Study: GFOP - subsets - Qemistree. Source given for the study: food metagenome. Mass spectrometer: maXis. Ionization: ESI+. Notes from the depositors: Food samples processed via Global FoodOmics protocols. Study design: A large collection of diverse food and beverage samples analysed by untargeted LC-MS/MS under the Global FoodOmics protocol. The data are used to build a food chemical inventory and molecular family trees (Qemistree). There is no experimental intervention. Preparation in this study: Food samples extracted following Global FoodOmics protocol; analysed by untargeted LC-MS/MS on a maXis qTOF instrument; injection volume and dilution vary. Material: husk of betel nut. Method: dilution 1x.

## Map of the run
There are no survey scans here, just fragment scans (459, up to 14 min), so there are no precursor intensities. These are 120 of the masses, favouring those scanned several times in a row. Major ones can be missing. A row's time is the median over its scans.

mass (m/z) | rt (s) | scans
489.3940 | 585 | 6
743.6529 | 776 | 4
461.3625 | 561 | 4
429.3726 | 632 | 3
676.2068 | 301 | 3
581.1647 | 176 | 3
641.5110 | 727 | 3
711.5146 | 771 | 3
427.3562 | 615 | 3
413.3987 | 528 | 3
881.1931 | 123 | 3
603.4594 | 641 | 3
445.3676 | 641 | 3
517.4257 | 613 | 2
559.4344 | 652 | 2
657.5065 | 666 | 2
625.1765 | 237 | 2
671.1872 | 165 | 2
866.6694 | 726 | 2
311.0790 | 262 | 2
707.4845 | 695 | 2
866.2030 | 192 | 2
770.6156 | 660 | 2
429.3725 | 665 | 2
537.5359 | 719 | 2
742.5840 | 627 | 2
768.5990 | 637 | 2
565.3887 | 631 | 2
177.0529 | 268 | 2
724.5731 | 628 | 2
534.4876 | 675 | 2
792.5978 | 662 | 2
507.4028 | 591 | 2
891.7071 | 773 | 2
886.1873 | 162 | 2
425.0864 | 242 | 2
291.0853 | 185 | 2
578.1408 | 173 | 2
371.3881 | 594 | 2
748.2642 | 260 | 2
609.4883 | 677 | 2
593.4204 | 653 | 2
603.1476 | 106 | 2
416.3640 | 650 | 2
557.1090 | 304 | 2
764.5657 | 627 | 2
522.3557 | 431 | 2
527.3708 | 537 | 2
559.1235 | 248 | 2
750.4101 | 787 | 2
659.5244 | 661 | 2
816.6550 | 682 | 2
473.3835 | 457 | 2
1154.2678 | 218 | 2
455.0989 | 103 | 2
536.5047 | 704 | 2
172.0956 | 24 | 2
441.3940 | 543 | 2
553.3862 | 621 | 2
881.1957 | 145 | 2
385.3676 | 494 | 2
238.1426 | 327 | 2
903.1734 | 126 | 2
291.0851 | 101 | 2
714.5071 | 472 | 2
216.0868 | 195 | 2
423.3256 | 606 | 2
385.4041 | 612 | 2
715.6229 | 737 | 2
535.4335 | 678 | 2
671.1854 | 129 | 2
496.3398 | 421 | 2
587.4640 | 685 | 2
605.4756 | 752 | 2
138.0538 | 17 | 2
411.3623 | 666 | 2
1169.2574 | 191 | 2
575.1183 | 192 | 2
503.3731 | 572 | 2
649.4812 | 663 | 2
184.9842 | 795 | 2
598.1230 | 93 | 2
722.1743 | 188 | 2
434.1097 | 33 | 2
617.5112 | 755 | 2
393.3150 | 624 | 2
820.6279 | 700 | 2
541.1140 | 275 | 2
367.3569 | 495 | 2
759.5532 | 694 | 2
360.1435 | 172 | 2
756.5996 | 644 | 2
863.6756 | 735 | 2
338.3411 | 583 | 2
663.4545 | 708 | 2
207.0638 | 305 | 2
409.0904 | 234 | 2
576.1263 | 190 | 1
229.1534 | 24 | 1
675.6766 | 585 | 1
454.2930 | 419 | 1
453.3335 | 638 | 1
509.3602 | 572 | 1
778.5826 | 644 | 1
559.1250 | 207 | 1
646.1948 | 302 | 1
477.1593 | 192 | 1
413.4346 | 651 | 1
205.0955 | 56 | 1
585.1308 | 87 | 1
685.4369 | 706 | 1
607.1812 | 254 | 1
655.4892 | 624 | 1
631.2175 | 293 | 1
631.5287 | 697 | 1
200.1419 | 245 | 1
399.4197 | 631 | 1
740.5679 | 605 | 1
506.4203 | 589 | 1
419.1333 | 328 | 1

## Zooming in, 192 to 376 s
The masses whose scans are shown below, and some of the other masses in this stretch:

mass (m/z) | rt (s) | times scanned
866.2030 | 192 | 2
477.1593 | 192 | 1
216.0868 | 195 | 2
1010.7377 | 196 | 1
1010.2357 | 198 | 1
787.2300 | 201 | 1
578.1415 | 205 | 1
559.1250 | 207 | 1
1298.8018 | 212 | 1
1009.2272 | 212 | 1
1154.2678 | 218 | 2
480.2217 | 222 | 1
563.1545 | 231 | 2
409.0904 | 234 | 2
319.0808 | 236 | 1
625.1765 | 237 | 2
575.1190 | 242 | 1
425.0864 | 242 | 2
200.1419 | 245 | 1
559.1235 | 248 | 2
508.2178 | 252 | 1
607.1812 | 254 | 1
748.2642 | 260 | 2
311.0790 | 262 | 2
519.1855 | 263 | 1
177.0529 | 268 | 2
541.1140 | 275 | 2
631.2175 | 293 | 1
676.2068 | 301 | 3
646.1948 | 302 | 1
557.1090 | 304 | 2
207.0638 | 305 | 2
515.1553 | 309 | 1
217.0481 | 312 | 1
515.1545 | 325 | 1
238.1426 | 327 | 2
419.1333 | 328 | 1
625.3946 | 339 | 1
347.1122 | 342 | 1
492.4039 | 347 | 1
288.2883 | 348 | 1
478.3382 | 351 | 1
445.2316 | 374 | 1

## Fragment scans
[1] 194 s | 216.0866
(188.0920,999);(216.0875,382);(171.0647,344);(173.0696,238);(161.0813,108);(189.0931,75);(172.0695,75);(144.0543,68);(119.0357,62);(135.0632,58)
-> C10H10N5O+; most likely C10H9N5O as [M+H]+. No structure assigned. (p = 0.96). Likely class: Imidazopyrimidines.
Fragment ions: 216.0875 C10H10N5O+ (precursor) | 188.0920 C9H10N5+ (CO lost) | 171.0647 C9H7N4+ (CH3NO lost) | 161.0813 C8H9N4+ (C2HNO lost) | 144.0543 C8H6N3+ (C2H4N2O lost)
Candidates for C10H9N5O [M+H]+, with the chance of each: 0.16 kinetin, c1coc(CNc2[nH]cnc3ncnc2-3)c1 | 0.04 7-methyl-7,10-dihydropyrimido[2,1-f]purine-8-carbaldehyde, CC1C(C=O)=CNc2c3ncnc-3ncn21 | 0.03 CC1=CC(=O)N(c2ncnc3nc[nH]c23)C1 (in silico) | 0.77 not listed

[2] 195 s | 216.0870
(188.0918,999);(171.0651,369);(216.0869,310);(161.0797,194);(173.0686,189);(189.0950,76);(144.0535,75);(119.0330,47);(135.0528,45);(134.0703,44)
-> C10H10N5O+; most likely C10H9N5O as [M+H]+. No structure assigned. (p = 0.95). Likely class: Imidazopyrimidines.
Fragment ions: 216.0869 C10H10N5O+ (precursor) | 188.0918 C9H10N5+ (CO lost) | 171.0651 C9H7N4+ (CH3NO lost) | 161.0797 C8H9N4+ (C2HNO lost) | 144.0535 C8H6N3+ (C2H4N2O lost) | 134.0703 C7H8N3+ (C3H2N2O lost) | 119.0330 C5H3N4+ (C5H7NO lost)
Candidates for C10H9N5O [M+H]+, with the chance of each: 0.16 kinetin, c1coc(CNc2[nH]cnc3ncnc2-3)c1 | 0.04 7-methyl-7,10-dihydropyrimido[2,1-f]purine-8-carbaldehyde, CC1C(C=O)=CNc2c3ncnc-3ncn21 | 0.03 CC1=CC(=O)N(c2ncnc3nc[nH]c23)C1 (in silico) | 0.77 not listed

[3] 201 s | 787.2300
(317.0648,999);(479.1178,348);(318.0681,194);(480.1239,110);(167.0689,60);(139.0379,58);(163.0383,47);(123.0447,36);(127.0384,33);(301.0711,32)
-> The ion is C34H43O21+. (p = 1.00).
Fragment ions: 317.0648 C16H13O7+ | 167.0689 C9H11O3+ | 163.0383 C9H7O3+ | 139.0379 C7H7O3+
Candidates, with the chance of each: 0.12 COc1cc(-c2oc3cc(OC4OC(COC5OC(C)C(O)C(O)C5O)C(O)C(O)C4O)cc(O)c3c(=O)c2OC2OC(CO)C(O)C(O)C2O)ccc1O as [M+H]+ | 0.08 COc1cc(-c2oc3cc(OC4OC(CO)C(O)C(O)C4O)cc(O)c3c(=O)c2OC2OC(COC3OC(C)C(O)C(O)C3O)C(O)C(O)C2O)ccc1O as [M+H]+ | 0.07 COc1ccc(-c2oc3cc(OC4OC(CO)C(O)C(O)C4O)cc(O)c3c(=O)c2OC2OC(COC3OC(C)C(O)C(O)C3O)C(O)C(O)C2O)cc1O as [M+H]+ | 0.07 COc1cc(-c2[o+]c3cc(O)cc(OC4OC(CO)C(O)C(O)C4O)c3cc2OC2OC(COC3OC(C)C(O)C(O)C3O)C(O)C(O)C2O)cc(O)c1O as [M]+ | 0.66 not listed

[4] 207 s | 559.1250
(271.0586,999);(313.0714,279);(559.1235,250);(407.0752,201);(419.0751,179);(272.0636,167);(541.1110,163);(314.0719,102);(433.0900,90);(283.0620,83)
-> Best ion formula, uncertain: C30H23O11+. (p = 0.51).
Fragment ions: 559.1235 C30H23O11+ (precursor) | 541.1110 C30H21O10+ (H2O lost) | 433.0900 C24H17O8+ (C6H6O3 lost) | 419.0751 C23H15O8+ (C7H8O3 lost) | 407.0752 C22H15O8+ (C8H8O3 lost) | 271.0586 C15H11O5+

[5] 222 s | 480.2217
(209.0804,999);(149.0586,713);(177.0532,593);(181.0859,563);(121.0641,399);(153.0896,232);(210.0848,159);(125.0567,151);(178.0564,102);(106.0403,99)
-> C24H34NO9+; most likely C24H30O9 as [M+NH4]+. No structure assigned. (p = 0.96).
Fragment ions: 209.0804 C11H13O4+ | 181.0859 C10H13O3+ | 177.0532 C10H9O3+ | 153.0896 C9H13O2+ | 149.0586 C9H9O2+ | 121.0641 C8H9O+

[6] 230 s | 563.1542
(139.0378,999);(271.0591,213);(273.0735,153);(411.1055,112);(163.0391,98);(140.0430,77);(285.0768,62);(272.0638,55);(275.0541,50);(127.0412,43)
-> C30H27O11+; most likely C30H26O11 as [M+H]+. No structure assigned. (p = 0.94). Likely class: Flavonoids.
Fragment ions: 411.1055 C22H19O8+ (C8H8O3 lost) | 275.0541 C14H11O6+ | 273.0735 C15H13O5+ | 271.0591 C15H11O5+ | 163.0391 C9H7O3+ | 139.0378 C7H7O3+
Candidates, with the chance of each: 0.07 Gambiriin A1, Oc1cc(O)c(CC(O)C(c2ccc(O)c(O)c2)c2c(O)cc(O)c3c2OC(c2ccc(O)c(O)c2)C(O)C3)c(O)c1 as [M+H-H2O]+ | 0.05 Oc1cc(O)c2c(c1)OC(C(c1ccc(O)c(O)c1)c1c(O)cc3c(c1O)CC(O)C(c1ccc(O)c(O)c1)O3)C2 as [M+H]+ | 0.03 Oc1cc(O)c(CC2Oc3c4c(cc(O)c3C2c2ccc(O)c(O)c2)CC(O)C(c2ccc(O)c(O)c2)O4)c(O)c1 as [M+H]+ | 0.03 Oc1ccc(C2Oc3c(c(O)cc4c3C(c3ccc(O)cc3O)C(O)C(c3ccc(O)cc3O)O4)CC2O)c(O)c1 as [M+H]+ | 0.82 not listed

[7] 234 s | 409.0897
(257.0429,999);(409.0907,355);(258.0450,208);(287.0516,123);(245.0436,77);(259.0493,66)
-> C22H17O8+; most likely C22H16O8 as [M+H]+. No structure assigned. (p = 0.98). Likely class: Flavonoids.
Fragment ions: 409.0907 C22H17O8+ (precursor) | 287.0516 C15H11O6+ (C7H6O2 lost) | 257.0429 C14H9O5+ (C8H8O3 lost) | 245.0436 C13H9O5+ (C9H8O3 lost)
Candidates for C22H17O8 [M]+, with the chance of each: 0.14 Oc1cc(O)c2cc3c4c(c(O)cc3[o+]c2c1)CC(O)C(c1ccc(O)c(O)c1)O4 | 0.86 not listed

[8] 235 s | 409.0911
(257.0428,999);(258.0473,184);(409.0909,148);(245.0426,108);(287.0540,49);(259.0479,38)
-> C22H17O8+; most likely C22H16O8 as [M+H]+. No structure assigned. (p = 0.99). Likely class: Flavonoids.
Fragment ions: 409.0909 C22H17O8+ (precursor) | 287.0540 C15H11O6+ (C7H6O2 lost) | 257.0428 C14H9O5+ (C8H8O3 lost) | 245.0426 C13H9O5+ (C9H8O3 lost)
Candidates for C22H17O8 [M]+, with the chance of each: 0.14 Oc1cc(O)c2cc3c4c(c(O)cc3[o+]c2c1)CC(O)C(c1ccc(O)c(O)c1)O4 | 0.86 not listed

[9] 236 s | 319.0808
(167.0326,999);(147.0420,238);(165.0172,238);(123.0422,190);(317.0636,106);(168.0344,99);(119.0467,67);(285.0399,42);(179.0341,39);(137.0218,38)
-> C16H15O7+; most likely C16H14O7 as [M+H]+. No structure assigned. (p = 0.97). Likely class: Flavonoids.
Fragment ions: 285.0399 C15H9O6+ | 167.0326 C8H7O4+ (C8H8O3 lost) | 165.0172 C8H5O4+ (C8H10O3 lost) | 147.0420 C9H7O2+ (C7H8O5 lost) | 123.0422 C7H7O2+ (C9H8O5 lost) | 119.0467 C8H7O+
Candidates for C16H14O7 [M+H]+, with the chance of each: 0.20 O=Cc1c(O)cc(O)c2c1OC(c1ccc(O)c(O)c1)C(O)C2 | 0.18 O=Cc1c(O)cc2c(c1O)CC(O)C(c1ccc(O)c(O)c1)O2 | 0.06 Oc1ccc(C2Oc3cc4c(c(O)c3CC2O)OCO4)cc1O (in silico) | 0.56 not listed

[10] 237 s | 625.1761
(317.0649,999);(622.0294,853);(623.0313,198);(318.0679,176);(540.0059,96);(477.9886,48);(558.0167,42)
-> The ion is C28H33O16+.

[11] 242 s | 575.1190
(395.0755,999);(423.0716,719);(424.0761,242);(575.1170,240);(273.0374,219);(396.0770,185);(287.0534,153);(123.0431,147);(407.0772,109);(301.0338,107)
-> [M+H]+ of C30H22O12; best candidate, uncertain: O=C1Oc2cc(O)c3c(c2C12c1c(O)cc(O)cc1OC2c1ccc(O)c(O)c1)OC(c1ccc(O)c(O)c1)C(O)C3. (p = 0.55).
Fragment ions: 575.1170 C30H23O12+ (precursor) | 423.0716 C22H15O9+ (C8H8O3 lost) | 407.0772 C22H15O8+ (C8H8O4 lost) | 395.0755 C21H15O8+ (C9H8O4 lost) | 301.0338 C15H9O7+ | 287.0534 C15H11O6+ | 273.0374 C14H9O6+ | 123.0431 C7H7O2+
Candidates for C30H22O12 [M+H]+, with the chance of each: 0.55 O=C1Oc2cc(O)c3c(c2C12c1c(O)cc(O)cc1OC2c1ccc(O)c(O)c1)OC(c1ccc(O)c(O)c1)C(O)C3 | 0.08 O=C1Oc2c3c(cc(O)c2C12c1c(O)cc(O)cc1OC2c1ccc(O)c(O)c1)OC(c1ccc(O)c(O)c1)C(O)C3 | 0.05 O=C1C2c3c(O)cc(O)cc3OC1(c1ccc(O)c(O)c1)Oc1cc(O)c3c(c12)OC(c1ccc(O)c(O)c1)C(O)C3 (in silico) | 0.32 not listed

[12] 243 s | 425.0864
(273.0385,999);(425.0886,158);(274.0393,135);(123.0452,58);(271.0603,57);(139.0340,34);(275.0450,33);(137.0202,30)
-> Tentatively O=c1oc2cc(O)c3c(c2c2cc(O)c(O)cc12)OC(c1ccc(O)c(O)c1)C(O)C3 or a related isomer (C22H16O9, [M+H]+). (p = 0.51). Likely class: Flavonoids.
Fragment ions: 425.0886 C22H17O9+ (precursor) | 273.0385 C14H9O6+ (C8H8O3 lost) | 271.0603 C15H11O5+ (C7H6O4 lost)
Candidates for C22H16O9 [M+H]+, with the chance of each: 0.35 O=c1oc2cc(O)c3c(c2c2cc(O)c(O)cc12)OC(c1ccc(O)c(O)c1)C(O)C3 | 0.65 not listed

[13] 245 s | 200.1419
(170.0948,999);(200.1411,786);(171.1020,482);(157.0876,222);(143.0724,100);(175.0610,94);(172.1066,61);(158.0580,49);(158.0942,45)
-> Best ion formula, uncertain: C14H18N+. (p = 0.53).
Fragment ions: 200.1411 C14H18N+ (precursor) | 170.0948 C12H12N+ (C2H6 lost) | 158.0942 C11H12N+ (C3H6 lost)
Candidates for C14H17N [M+H]+, with the chance of each: 0.13 6-butan-2-yl-2-methylquinoline, CCC(C)c1ccc2nc(C)ccc2c1 | 0.07 2-butan-2-yl-4-methylquinoline, CCC(C)c1cc(C)c2ccccc2n1 | 0.80 not listed

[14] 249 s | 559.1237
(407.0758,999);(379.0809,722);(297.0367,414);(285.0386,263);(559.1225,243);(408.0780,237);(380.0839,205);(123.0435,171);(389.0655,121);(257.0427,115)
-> C30H23O11+; most likely C30H22O11 as [M+H]+. No structure assigned. (p = 0.83).
Fragment ions: 559.1225 C30H23O11+ (precursor) | 407.0758 C22H15O8+ (C8H8O3 lost) | 389.0655 C22H13O7+ (C8H10O4 lost) | 379.0809 C21H15O7+ (C9H8O4 lost) | 297.0367 C16H9O6+ | 285.0386 C15H9O6+ | 257.0427 C14H9O5+ | 123.0435 C7H7O2+
Candidates for C30H22O11 [M+H]+, with the chance of each: 0.38 Abiesinol A, O=C1Oc2cc(O)c3c(c2C12c1c(O)cc(O)cc1OC2c1ccc(O)cc1)OC(c1ccc(O)c(O)c1)C(O)C3 | 0.62 not listed

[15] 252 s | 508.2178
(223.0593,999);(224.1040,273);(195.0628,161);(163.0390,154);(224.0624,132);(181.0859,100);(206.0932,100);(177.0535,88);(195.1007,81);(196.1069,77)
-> The ion is C25H34NO10+. (p = 0.99).
Fragment ions: 224.1040 C15H14NO+ | 223.0593 C11H11O5+ | 206.0932 C15H12N+ | 195.1007 C11H15O3+ | 195.0628 C10H11O4+ | 181.0859 C10H13O3+ | 177.0535 C10H9O3+ | 163.0390 C9H7O3+

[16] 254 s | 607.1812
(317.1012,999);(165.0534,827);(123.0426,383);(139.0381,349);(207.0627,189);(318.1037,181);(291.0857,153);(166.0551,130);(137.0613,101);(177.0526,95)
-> C32H31O12+; most likely C32H30O12 as [M+H]+. No structure assigned. (p = 0.97). Likely class: Flavonoids.
Fragment ions: 317.1012 C17H17O6+ | 291.0857 C15H15O6+ | 207.0627 C11H11O4+ | 177.0526 C10H9O3+ | 165.0534 C9H9O3+ | 139.0381 C7H7O3+ | 123.0426 C7H7O2+
Candidates for C32H30O12 [M+H]+, with the chance of each: 0.32 CC(c1c(O)cc(O)c2c1OC(c1ccc(O)c(O)c1)C(O)C2)c1c(O)cc(O)c2c1OC(c1ccc(O)c(O)c1)C(O)C2 | 0.15 CC(c1c(O)cc2c(c1O)CC(O)C(c1ccc(O)c(O)c1)O2)c1c(O)cc(O)c2c1OC(c1ccc(O)c(O)c1)C(O)C2 | 0.13 CCc1c(O)cc(O)c2c1OC(c1ccc(O)c(O)c1)C(O)C2c1c(O)cc(O)c2c1OC(c1ccc(O)c(O)c1)C(O)C2 | 0.04 Cc1c(O)c(Cc2c(O)cc(O)c3c2OC(c2ccc(O)c(O)c2)C(O)C3)c(O)c2c1OC(c1ccc(O)c(O)c1)C(O)C2 | 0.36 not listed

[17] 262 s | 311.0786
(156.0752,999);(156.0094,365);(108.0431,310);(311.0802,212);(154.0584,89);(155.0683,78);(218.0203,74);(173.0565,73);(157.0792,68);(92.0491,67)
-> Likely Sulfadimethoxine, COc1cc(NS(=O)(=O)c2ccc(N)cc2)nc(OC)n1 (C12H14N4O4S, [M+H]+). (p = 0.79). Likely class: Benzene and substituted derivatives.
Fragment ions: 311.0802 C12H15N4O4S+ (precursor) | 156.0752 C6H10N3O2+ (C6H5NO2S lost) | 156.0094 C6H6NO2S+ (C6H9N3O2 lost) | 155.0683 C8H11O3+ (C4H4N4OS lost) | 154.0584 C6H8N3O2+ (C6H7NO2S lost) | 108.0431 C6H6NO+ | 92.0491 C6H6N+
Candidates for C12H14N4O4S [M+H]+, with the chance of each: 0.79 Sulfadimethoxine, COc1cc(NS(=O)(=O)c2ccc(N)cc2)nc(OC)n1 | 0.09 sulphamoprine, COc1cc(OC)nc(NS(=O)(=O)c2ccc(N)cc2)n1 | 0.05 Sulfadoxine, COc1ncnc(NS(=O)(=O)c2ccc(N)cc2)c1OC | 0.07 not listed

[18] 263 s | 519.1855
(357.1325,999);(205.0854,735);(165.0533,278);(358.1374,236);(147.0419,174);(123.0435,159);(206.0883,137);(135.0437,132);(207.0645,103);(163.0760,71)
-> Best ion formula, uncertain: C26H31O11+. (p = 0.70).
Fragment ions: 357.1325 C20H21O6+ (C6H10O5 lost) | 207.0645 C11H11O4+ | 205.0854 C12H13O3+ | 165.0533 C9H9O3+ | 163.0760 C10H11O2+ | 147.0419 C9H7O2+ | 135.0437 C8H7O2+ | 123.0435 C7H7O2+

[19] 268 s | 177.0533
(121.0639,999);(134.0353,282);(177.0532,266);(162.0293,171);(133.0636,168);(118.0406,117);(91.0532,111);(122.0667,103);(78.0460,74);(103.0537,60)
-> Putatively herniarin (C10H8O3, [M+H]+): COc1ccc2ccc(=O)oc2c1. Compound class: Coumarins and derivatives.
Fragment ions: 177.0532 C10H9O3+ (precursor) | 133.0636 C9H9O+ (CO2 lost) | 121.0639 C8H9O+ (C2O2 lost) | 103.0537 C8H7+ (C2H2O3 lost) | 91.0532 C7H7+ (C3H2O3 lost)

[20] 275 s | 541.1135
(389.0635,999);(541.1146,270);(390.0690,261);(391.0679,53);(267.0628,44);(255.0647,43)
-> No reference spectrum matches. Formula candidates: C23H25O15+ 0.29.

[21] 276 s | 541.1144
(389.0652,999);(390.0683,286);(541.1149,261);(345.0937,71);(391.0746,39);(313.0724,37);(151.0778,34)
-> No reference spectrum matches. Formula candidates: C27H25O10S+ 0.15.

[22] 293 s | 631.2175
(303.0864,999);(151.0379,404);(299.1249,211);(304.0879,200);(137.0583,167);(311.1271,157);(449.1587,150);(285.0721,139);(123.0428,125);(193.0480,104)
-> Best ion formula, uncertain: C35H35O11+. This scan alone may not settle the call. (p = 0.71).
Fragment ions: 449.1587 C26H25O7+ (C9H10O4 lost) | 311.1271 C19H19O4+ | 303.0864 C16H15O6+ | 299.1249 C18H19O4+ | 285.0721 C16H13O5+ | 193.0480 C10H9O4+ | 151.0379 C8H7O3+ | 137.0583 C8H9O2+ | 123.0428 C7H7O2+

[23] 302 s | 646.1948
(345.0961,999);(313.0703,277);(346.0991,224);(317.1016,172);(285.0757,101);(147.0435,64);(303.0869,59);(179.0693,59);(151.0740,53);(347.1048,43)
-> Best ion formula, uncertain: C34H32NO12+. This ion alone may not settle the call. (p = 0.66).
Fragment ions: 345.0961 C18H17O7+ | 317.1016 C17H17O6+ | 313.0703 C17H13O6+ | 285.0757 C16H13O5+ | 179.0693 C10H11O3+ | 151.0740 C9H11O2+ | 147.0435 C9H7O2+

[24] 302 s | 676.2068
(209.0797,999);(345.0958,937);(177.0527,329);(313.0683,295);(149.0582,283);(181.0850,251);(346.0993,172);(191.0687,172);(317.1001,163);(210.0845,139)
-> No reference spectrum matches. Formula candidates: C28H38NO18+ 0.42.

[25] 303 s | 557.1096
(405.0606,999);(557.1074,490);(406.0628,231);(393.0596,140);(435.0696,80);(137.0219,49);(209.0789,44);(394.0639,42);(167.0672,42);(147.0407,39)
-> Best ion formula, uncertain: C30H21O11+. (p = 0.70).
Fragment ions: 557.1074 C30H21O11+ (precursor) | 435.0696 C23H15O9+ (C7H6O2 lost) | 405.0606 C22H13O8+ (C8H8O3 lost) | 393.0596 C21H13O8+ (C9H8O3 lost) | 137.0219 C7H5O3+
Candidates for C30H20O11 [M+H]+, with the chance of each: 0.26 O=c1cc2oc(-c3ccc(O)c(O)c3)c(O)c3c4c(O)c5c(cc4oc(c1)c23)OC(c1ccc(O)c(O)c1)C(O)C5 | 0.19 O=c1cc2oc(-c3ccc(O)c(O)c3)c(O)c3c4c(O)cc5c(c4oc(c1)c23)CC(O)C(c1ccc(O)c(O)c1)O5 | 0.55 not listed

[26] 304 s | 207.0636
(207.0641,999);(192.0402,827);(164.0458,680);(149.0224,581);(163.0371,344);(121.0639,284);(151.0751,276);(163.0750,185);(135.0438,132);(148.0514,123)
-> C11H10O4, seen as [M+H]+. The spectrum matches Citropten, COc1cc(OC)c2ccc(=O)oc2c1 (MSI level 2).
Fragment ions: 207.0641 C11H11O4+ (precursor) | 163.0750 C10H11O2+ (CO2 lost) | 163.0371 C9H7O3+ (C2H4O lost) | 151.0751 C9H11O2+ (C2O2 lost) | 149.0224 C8H5O3+ (C3H6O lost) | 135.0438 C8H7O2+ (C3H4O2 lost) | 121.0639 C8H9O+ (C3H2O3 lost)

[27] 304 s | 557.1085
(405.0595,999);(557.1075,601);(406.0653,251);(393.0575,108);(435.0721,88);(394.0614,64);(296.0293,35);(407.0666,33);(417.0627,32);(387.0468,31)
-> Best ion formula, uncertain: C30H21O11+. (p = 0.70).
Fragment ions: 557.1075 C30H21O11+ (precursor) | 435.0721 C23H15O9+ (C7H6O2 lost) | 405.0595 C22H13O8+ (C8H8O3 lost) | 393.0575 C21H13O8+ (C9H8O3 lost)
Candidates for C30H20O11 [M+H]+, with the chance of each: 0.26 O=c1cc2oc(-c3ccc(O)c(O)c3)c(O)c3c4c(O)c5c(cc4oc(c1)c23)OC(c1ccc(O)c(O)c1)C(O)C5 | 0.19 O=c1cc2oc(-c3ccc(O)c(O)c3)c(O)c3c4c(O)cc5c(c4oc(c1)c23)CC(O)C(c1ccc(O)c(O)c1)O5 | 0.55 not listed

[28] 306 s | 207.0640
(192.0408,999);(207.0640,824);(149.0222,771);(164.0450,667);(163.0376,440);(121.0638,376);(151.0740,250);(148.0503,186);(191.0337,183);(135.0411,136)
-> Level 2: Citropten | C11H10O4 | [M+H]+ | COc1cc(OC)c2ccc(=O)oc2c1.
Fragment ions: 207.0640 C11H11O4+ (precursor) | 191.0337 C10H7O4+ (CH4 lost) | 163.0376 C9H7O3+ (C2H4O lost) | 151.0740 C9H11O2+ (C2O2 lost) | 149.0222 C8H5O3+ (C3H6O lost) | 121.0638 C8H9O+ (C3H2O3 lost)

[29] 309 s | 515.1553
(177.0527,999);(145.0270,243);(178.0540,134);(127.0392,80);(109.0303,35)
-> Best ion formula, uncertain: C26H27O11+. (p = 0.90). Likely class: Cinnamic acids and derivatives.
Fragment ions: 177.0527 C10H9O3+ | 145.0270 C9H5O2+ | 127.0392 C6H7O3+

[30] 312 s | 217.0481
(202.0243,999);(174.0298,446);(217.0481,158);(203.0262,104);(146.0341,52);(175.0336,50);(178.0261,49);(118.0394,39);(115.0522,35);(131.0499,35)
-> [M+H]+ of C12H8O4; probably Bergapten, COc1c2ccoc2cc2oc(=O)ccc12 or a near isomer. (p = 0.75). Likely class: Coumarins and derivatives.
Candidates for C12H8O4 [M+H]+, with the chance of each: 0.46 Bergapten, COc1c2ccoc2cc2oc(=O)ccc12 | 0.06 methoxsalen, COc1c2occc2cc2ccc(=O)oc12 | 0.06 4-methoxyfuro[2,3-f]chromen-7-one, COc1cc2oc(=O)ccc2c2occc12 | 0.42 not listed

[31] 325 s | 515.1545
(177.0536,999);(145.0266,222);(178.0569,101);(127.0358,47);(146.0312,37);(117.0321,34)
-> Best ion formula, uncertain: C26H27O11+. (p = 0.90). Likely class: Cinnamic acids and derivatives.
Fragment ions: 177.0536 C10H9O3+ | 145.0266 C9H5O2+

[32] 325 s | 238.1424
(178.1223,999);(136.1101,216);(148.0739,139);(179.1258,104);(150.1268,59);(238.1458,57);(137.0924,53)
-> C13H20NO3+; most likely C13H19NO3 as [M+H]+. No structure assigned. (p = 0.85).
Fragment ions: 178.1223 C11H16NO+ (C2H4O2 lost) | 150.1268 C10H16N+ (C3H4O3 lost) | 148.0739 C9H10NO+ (C4H10O2 lost) | 136.1101 C9H14N+ (C4H6O3 lost)

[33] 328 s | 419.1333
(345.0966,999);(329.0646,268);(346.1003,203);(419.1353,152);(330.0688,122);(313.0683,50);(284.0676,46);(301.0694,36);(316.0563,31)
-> Best ion formula, uncertain: C21H23O9+. (p = 0.81).
Fragment ions: 419.1353 C21H23O9+ (precursor) | 345.0966 C18H17O7+ (C3H6O2 lost) | 329.0646 C17H13O7+ (C4H10O2 lost) | 313.0683 C17H13O6+ (C4H10O3 lost)

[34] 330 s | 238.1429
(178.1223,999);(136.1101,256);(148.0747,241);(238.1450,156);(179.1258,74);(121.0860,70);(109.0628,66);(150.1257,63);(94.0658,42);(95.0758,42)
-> C13H20NO3+; most likely C13H19NO3 as [M+H]+. No structure assigned. (p = 0.85).
Fragment ions: 178.1223 C11H16NO+ (C2H4O2 lost) | 150.1257 C10H16N+ (C3H4O3 lost) | 148.0747 C9H10NO+ (C4H10O2 lost) | 136.1101 C9H14N+ (C4H6O3 lost) | 121.0860 C5H13O3+ (C8H7N lost) | 109.0628 C7H9O+ (C6H11NO2 lost) | 94.0658 C6H8N+ (C7H12O3 lost)

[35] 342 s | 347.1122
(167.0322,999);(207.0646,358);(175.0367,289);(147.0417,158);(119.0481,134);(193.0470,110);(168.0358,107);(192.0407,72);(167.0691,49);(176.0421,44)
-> C18H19O7+; most likely C18H18O7 as [M+H]+. No structure assigned. (p = 0.99).
Fragment ions: 207.0646 C11H11O4+ (C7H8O3 lost) | 193.0470 C10H9O4+ (C8H10O3 lost) | 175.0367 C10H7O3+ (C8H12O4 lost) | 167.0691 C9H11O3+ (C9H8O4 lost) | 167.0322 C8H7O4+ (C10H12O3 lost) | 147.0417 C9H7O2+ | 119.0481 C8H7O+

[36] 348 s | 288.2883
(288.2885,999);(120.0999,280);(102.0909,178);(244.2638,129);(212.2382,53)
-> Tentatively dodecyl-bis(2-hydroxyethyl)-methylazanium, CCCCCCCCCCCC[N+](C)(CCO)CCO or a related isomer (C17H38NO2, [M]+). (p = 0.55). Likely class: Organonitrogen compounds.
Fragment ions: 288.2885 C17H38NO2+ (precursor) | 244.2638 C15H34NO+ (C2H4O lost) | 212.2382 C14H30N+ (C3H8O2 lost) | 120.0999 C5H14NO2+ (C12H24 lost) | 102.0909 C5H12NO+ (C12H26O lost)

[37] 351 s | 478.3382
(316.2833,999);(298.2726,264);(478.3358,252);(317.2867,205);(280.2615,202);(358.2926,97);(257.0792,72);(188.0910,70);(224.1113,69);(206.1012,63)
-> C24H48NO8+; most likely C24H47NO8 as [M+H]+. No structure assigned. (p = 0.96).
Fragment ions: 478.3358 C24H48NO8+ (precursor) | 358.2926 C20H40NO4+ (C4H8O4 lost) | 316.2833 C18H38NO3+ (C6H10O5 lost) | 298.2726 C18H36NO2+ (C6H12O6 lost) | 280.2615 C18H34NO+ (C6H14O7 lost) | 224.1113 C8H18NO6+ | 206.1012 C8H16NO5+ | 188.0910 C8H14NO4+

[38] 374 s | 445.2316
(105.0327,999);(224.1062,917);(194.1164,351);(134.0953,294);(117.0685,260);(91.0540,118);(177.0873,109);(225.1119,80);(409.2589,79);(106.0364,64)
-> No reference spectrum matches. Formula candidates: C24H33N2O6+ 0.34.

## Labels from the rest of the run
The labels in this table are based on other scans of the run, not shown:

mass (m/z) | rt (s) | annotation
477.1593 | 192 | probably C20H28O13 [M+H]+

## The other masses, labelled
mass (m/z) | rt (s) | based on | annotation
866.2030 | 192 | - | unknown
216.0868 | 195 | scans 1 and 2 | probably C10H9N5O [M+H]+
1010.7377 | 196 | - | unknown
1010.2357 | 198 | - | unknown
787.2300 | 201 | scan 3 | C34H43O21+
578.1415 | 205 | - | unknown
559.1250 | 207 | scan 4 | tentatively C30H23O11+
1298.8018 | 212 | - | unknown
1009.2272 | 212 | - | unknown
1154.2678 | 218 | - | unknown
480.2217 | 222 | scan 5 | probably C24H30O9 [M+NH4]+
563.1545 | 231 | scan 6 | probably C30H26O11 [M+H]+
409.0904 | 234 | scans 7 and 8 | probably C22H16O8 [M+H]+
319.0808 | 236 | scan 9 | probably C16H14O7 [M+H]+
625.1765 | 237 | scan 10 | probably C28H33O16+
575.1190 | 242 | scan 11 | tentatively O=C1Oc2cc(O)c3c(c2C12c1c(O)cc(O)cc1OC2c1ccc(O)c(O)c1)OC(c1ccc(O)c(O)c1)C(O)C3, C30H22O12 [M+H]+
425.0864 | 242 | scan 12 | tentatively O=c1oc2cc(O)c3c(c2c2cc(O)c(O)cc12)OC(c1ccc(O)c(O)c1)C(O)C3 or an isomer, C22H16O9 [M+H]+
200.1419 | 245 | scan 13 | tentatively C14H18N+
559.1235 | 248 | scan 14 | probably C30H22O11 [M+H]+
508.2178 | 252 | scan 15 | C25H34NO10+
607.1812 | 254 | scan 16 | probably C32H30O12 [M+H]+
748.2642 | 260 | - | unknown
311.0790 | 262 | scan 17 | likely Sulfadimethoxine, C12H14N4O4S [M+H]+, often an added standard
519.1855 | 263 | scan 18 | tentatively C26H31O11+
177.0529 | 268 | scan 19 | putatively herniarin, C10H8O3 [M+H]+
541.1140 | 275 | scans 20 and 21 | unknown
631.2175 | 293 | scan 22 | tentatively C35H35O11+
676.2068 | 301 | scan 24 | unknown
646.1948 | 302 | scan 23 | tentatively C34H32NO12+
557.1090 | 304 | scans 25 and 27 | tentatively C30H21O11+
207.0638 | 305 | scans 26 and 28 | putatively Citropten, C11H10O4 [M+H]+
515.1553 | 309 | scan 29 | tentatively C26H27O11+
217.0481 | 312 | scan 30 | likely Bergapten or an isomer, C12H8O4 [M+H]+
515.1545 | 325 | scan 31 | tentatively C26H27O11+
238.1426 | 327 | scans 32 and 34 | probably C13H19NO3 [M+H]+
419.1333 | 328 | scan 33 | tentatively C21H23O9+
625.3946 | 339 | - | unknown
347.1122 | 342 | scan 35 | probably C18H18O7 [M+H]+
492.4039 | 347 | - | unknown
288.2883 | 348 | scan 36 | tentatively dodecyl-bis(2-hydroxyethyl)-methylazanium or an isomer, C17H38NO2 [M]+, usually a lab contaminant
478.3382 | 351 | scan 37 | probably C24H47NO8 [M+H]+
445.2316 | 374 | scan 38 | unknown